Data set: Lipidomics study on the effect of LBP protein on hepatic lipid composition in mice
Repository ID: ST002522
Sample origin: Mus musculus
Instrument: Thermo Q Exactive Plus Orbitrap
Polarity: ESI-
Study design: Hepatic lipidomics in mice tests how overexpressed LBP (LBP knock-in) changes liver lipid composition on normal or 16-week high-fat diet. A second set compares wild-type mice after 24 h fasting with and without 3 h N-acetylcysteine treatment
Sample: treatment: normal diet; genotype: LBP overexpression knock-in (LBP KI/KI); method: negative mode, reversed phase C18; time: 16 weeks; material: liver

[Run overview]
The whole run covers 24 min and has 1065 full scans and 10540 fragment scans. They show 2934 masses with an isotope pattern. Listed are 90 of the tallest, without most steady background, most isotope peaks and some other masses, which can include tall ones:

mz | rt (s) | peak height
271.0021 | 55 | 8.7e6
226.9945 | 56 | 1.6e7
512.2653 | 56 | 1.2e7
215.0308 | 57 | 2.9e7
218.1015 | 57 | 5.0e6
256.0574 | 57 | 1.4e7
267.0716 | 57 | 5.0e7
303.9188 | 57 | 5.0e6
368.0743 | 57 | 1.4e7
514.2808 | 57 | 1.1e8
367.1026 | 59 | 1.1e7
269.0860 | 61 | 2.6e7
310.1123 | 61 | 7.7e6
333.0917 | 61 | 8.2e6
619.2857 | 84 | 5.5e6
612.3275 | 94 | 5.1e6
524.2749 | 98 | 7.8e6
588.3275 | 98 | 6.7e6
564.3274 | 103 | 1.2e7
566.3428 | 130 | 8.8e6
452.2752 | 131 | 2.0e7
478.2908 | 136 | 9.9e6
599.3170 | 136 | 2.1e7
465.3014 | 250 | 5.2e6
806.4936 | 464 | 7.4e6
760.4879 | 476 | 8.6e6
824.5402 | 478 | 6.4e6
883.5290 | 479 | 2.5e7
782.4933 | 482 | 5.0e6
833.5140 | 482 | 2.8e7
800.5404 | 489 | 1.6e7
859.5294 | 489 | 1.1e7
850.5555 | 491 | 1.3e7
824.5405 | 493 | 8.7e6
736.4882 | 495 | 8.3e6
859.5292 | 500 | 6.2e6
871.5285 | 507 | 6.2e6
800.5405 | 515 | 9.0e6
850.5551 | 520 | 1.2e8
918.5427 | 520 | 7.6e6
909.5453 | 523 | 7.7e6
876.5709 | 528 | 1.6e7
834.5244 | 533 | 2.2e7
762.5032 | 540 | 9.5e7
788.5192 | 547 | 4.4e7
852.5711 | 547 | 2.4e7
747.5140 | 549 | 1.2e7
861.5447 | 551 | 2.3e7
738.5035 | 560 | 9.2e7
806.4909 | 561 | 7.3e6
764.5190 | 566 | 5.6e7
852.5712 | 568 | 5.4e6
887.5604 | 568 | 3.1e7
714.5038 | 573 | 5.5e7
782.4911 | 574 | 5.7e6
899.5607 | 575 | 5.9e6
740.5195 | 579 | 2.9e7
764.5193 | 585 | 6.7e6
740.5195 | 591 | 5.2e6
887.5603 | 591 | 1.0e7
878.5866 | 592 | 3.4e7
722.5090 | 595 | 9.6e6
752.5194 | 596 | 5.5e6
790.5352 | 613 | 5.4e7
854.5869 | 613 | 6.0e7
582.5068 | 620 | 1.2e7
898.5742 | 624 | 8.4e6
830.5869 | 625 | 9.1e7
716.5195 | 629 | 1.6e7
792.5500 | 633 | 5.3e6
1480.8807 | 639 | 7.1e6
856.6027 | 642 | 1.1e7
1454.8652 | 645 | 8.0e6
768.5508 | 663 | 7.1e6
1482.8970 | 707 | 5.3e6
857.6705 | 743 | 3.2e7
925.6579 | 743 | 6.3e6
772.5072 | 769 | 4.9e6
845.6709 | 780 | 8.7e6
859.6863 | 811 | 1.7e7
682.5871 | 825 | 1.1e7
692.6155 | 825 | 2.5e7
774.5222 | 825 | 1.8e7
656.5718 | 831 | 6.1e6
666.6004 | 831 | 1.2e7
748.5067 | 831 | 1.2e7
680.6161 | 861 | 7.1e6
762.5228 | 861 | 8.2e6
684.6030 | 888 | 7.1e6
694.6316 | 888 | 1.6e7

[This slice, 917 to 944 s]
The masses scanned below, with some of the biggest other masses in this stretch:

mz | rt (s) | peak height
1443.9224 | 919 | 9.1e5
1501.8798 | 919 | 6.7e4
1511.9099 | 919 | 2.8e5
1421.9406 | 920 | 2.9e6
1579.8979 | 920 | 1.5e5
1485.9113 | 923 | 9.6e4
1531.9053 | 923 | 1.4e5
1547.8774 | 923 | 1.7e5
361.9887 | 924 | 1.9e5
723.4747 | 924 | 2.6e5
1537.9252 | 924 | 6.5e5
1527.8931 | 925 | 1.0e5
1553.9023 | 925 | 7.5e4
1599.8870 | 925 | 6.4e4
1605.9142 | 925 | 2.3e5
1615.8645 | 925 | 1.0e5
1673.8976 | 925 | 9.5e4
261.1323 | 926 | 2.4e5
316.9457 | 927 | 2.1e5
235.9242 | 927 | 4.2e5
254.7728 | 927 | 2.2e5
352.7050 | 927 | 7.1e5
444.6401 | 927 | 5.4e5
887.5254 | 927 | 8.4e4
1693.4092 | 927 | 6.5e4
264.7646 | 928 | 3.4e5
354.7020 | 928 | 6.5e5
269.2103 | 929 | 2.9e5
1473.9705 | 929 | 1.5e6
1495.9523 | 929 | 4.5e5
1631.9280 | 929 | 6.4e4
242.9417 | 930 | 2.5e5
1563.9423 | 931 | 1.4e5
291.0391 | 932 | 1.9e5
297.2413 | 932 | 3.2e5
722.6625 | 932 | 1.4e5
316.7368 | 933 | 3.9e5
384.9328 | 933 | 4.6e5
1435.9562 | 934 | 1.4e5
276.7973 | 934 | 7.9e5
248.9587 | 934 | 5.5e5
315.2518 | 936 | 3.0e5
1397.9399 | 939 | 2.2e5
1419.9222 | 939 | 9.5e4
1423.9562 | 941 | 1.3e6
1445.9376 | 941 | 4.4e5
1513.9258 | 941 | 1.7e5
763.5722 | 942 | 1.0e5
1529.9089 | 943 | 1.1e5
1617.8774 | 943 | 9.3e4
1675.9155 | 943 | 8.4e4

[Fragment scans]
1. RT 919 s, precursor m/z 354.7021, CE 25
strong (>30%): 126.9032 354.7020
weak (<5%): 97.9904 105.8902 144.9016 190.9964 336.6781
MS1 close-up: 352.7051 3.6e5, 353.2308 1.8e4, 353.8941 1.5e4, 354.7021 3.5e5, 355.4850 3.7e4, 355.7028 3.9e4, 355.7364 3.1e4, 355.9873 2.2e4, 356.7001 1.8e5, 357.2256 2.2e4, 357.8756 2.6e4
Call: Likely inorganic or metal-containing ion.

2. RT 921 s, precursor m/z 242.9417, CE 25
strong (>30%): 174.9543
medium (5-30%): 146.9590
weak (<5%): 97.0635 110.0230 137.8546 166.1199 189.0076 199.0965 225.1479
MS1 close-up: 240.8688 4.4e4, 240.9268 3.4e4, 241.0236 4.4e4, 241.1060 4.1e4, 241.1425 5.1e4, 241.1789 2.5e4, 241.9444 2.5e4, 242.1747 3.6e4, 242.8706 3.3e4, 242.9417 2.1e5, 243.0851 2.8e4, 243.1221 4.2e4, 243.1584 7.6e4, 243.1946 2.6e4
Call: Likely inorganic or metal-containing ion. A better scan would help confirm this.

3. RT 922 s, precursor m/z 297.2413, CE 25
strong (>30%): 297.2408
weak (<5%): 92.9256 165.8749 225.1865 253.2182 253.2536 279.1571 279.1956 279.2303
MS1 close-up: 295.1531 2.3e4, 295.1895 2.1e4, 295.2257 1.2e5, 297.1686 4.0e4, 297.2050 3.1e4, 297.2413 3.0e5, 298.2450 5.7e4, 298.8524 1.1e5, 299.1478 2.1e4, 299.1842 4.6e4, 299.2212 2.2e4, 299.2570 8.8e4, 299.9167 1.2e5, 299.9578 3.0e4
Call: Best ion formula, uncertain: C18H33O3-.

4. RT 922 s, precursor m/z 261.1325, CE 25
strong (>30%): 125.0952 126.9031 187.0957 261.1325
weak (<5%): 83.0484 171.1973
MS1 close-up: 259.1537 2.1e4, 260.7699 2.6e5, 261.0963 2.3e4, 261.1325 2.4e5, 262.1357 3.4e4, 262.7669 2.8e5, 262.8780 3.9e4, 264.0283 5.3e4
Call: Best ion formula, uncertain: C12H21O6-. A better scan would help confirm this. The spectrum may be mixed.

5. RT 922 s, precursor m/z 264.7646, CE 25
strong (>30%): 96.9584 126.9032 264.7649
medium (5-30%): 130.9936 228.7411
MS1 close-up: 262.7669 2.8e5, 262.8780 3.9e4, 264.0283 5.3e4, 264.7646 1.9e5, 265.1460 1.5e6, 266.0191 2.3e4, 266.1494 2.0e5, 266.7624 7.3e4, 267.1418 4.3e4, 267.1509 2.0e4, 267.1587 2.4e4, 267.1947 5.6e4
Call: Likely inorganic or metal-containing ion. The spectrum may be mixed.

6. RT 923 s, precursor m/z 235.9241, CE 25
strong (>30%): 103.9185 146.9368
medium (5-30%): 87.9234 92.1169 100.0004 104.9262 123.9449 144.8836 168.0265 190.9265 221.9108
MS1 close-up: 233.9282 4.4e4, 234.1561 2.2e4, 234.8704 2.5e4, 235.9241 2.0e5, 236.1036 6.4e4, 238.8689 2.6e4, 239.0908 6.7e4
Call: Likely inorganic or metal-containing ion.

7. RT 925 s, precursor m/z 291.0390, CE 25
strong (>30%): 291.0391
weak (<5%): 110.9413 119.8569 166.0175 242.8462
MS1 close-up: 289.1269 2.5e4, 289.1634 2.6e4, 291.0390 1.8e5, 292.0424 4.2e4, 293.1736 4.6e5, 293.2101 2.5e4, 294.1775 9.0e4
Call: Likely inorganic or metal-containing ion.

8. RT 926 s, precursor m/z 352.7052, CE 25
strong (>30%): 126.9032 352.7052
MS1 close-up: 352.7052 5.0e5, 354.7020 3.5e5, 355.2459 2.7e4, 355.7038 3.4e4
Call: Likely inorganic or metal-containing ion. A better scan would help confirm this.

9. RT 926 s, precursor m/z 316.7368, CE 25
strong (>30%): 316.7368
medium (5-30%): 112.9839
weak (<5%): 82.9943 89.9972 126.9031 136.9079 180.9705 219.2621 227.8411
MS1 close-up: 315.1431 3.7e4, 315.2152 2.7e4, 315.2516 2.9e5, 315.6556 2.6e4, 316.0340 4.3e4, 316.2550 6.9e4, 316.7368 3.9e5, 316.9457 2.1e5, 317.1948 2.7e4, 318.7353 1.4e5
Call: Likely inorganic or metal-containing ion.

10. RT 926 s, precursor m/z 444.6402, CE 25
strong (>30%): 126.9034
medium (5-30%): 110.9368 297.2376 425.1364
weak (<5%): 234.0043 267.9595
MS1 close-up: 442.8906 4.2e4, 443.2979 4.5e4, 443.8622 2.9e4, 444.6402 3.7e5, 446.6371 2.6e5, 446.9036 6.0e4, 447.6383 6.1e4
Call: Likely inorganic or metal-containing ion.

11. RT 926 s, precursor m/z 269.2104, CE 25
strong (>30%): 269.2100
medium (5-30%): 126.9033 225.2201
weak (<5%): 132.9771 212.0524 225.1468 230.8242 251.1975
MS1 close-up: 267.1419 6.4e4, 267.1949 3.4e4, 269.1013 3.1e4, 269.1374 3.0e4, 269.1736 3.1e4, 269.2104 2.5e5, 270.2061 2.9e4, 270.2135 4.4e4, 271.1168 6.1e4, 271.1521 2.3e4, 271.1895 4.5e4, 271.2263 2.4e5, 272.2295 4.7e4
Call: Best ion formula, uncertain: C16H29O3-. A better scan would help confirm this.

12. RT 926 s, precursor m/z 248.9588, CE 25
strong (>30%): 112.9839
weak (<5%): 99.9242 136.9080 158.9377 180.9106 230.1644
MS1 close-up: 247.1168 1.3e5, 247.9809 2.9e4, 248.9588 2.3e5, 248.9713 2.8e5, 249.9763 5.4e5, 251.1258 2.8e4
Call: Likely inorganic or metal-containing ion. The spectrum may be mixed.

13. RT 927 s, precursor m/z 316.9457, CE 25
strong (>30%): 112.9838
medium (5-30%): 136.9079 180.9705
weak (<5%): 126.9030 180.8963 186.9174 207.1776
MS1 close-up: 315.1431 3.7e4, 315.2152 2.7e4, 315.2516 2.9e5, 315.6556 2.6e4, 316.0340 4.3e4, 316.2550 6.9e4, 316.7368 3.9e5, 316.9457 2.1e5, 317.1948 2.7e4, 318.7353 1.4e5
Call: Likely inorganic or metal-containing ion. The spectrum may be mixed.

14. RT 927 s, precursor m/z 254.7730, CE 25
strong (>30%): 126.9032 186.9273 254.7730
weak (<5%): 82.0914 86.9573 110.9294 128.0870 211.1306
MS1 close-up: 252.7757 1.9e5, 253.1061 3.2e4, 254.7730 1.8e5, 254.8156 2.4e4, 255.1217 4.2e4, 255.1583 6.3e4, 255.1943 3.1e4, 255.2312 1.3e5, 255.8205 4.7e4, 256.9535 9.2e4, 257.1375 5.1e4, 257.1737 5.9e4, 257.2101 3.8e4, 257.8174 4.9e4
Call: Likely inorganic or metal-containing ion. The spectrum may be mixed.

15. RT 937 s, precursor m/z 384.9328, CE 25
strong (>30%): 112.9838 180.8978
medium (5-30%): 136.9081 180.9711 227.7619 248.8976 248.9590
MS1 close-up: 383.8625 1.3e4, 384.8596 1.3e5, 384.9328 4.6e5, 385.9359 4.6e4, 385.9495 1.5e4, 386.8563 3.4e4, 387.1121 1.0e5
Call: Likely inorganic or metal-containing ion.

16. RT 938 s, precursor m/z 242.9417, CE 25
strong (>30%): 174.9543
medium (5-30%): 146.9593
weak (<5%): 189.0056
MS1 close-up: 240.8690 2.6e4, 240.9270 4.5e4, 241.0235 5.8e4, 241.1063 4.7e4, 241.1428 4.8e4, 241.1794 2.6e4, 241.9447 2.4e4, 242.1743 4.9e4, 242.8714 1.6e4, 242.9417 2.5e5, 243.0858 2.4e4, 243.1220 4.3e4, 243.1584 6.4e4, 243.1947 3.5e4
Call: Likely inorganic or metal-containing ion.

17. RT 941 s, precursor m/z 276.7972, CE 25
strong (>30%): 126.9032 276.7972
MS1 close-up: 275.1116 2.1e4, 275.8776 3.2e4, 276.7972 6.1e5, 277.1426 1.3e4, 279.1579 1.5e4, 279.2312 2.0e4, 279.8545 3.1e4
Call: Likely inorganic or metal-containing ion.

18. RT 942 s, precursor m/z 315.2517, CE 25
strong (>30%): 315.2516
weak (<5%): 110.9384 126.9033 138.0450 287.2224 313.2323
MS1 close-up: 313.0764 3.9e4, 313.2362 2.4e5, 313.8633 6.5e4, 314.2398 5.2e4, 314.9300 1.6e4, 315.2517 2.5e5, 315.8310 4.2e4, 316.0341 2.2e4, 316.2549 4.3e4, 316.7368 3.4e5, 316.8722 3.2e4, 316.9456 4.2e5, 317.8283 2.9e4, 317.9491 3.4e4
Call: Best ion formula, uncertain: C18H35O4-. A better scan would help confirm this.

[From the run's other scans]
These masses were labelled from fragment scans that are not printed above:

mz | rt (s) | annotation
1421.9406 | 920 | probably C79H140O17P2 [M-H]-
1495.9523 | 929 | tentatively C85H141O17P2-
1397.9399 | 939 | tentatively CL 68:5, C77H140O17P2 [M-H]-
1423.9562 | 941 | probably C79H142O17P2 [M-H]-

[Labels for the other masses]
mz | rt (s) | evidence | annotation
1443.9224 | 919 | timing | probably [M+Na-2H]- of the molecule that gives 1421.9406 (C79H140O17P2)
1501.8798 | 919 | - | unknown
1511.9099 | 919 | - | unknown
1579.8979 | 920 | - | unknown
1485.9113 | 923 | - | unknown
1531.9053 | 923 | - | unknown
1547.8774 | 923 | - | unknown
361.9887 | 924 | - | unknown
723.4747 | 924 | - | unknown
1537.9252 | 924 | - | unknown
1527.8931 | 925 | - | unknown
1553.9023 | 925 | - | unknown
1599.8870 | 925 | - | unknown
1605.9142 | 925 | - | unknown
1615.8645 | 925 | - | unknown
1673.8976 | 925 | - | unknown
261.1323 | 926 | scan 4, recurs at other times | tentatively C12H21O6- (the spectrum may be mixed) (perhaps background, or a peak's tail)
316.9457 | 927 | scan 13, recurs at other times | probably an inorganic or metal-containing ion (perhaps background, or a peak's tail)
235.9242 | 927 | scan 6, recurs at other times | probably an inorganic or metal-containing ion (perhaps background, or a peak's tail)
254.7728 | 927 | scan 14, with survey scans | probably an isotope peak of 252.7758
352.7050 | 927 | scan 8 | probably an inorganic or metal-containing ion
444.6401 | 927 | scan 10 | probably an inorganic or metal-containing ion
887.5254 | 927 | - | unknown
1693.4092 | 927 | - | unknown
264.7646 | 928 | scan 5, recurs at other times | probably an inorganic or metal-containing ion (perhaps background, or a peak's tail)
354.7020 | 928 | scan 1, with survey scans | probably an isotope peak of 352.7050
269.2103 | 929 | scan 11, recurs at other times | tentatively C16H29O3- (perhaps background, or a peak's tail)
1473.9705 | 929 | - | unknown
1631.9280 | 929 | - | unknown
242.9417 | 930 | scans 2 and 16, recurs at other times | probably an inorganic or metal-containing ion (perhaps background, or a peak's tail)
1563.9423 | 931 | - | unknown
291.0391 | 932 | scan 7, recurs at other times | probably an inorganic or metal-containing ion (perhaps background, or a peak's tail)
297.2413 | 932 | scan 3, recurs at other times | tentatively C18H33O3- (perhaps background, or a peak's tail)
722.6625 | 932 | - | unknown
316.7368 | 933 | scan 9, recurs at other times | probably an inorganic or metal-containing ion (perhaps background, or a peak's tail)
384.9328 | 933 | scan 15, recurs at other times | probably an inorganic or metal-containing ion (perhaps background, or a peak's tail)
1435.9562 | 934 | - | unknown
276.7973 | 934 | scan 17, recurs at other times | probably an inorganic or metal-containing ion (perhaps background, or a peak's tail)
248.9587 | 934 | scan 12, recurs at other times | probably an inorganic or metal-containing ion (perhaps background, or a peak's tail)
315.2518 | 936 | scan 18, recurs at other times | tentatively C18H35O4- (perhaps background, or a peak's tail)
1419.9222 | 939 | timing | probably [M+Na-2H]- of the molecule that gives 1397.9399 (tentatively CL 68:5)
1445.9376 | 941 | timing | probably [M+Na-2H]- of the molecule that gives 1423.9562 (C79H142O17P2)
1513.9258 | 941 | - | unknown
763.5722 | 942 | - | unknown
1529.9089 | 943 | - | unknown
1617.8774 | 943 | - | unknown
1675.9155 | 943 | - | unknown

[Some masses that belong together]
- At 920 s, 2 masses probably come from one molecule, C79H140O17P2: 1421.9406 [M-H]- and 1443.9224 [M+Na-2H]-.
- At 939 s, 2 masses probably come from one molecule, tentatively CL 68:5 (C77H140O17P2): 1397.9399 [M-H]- and 1419.9222 [M+Na-2H]-.
- At 941 s, 2 masses probably come from one molecule, C79H142O17P2: 1423.9562 [M-H]- and 1445.9376 [M+Na-2H]-.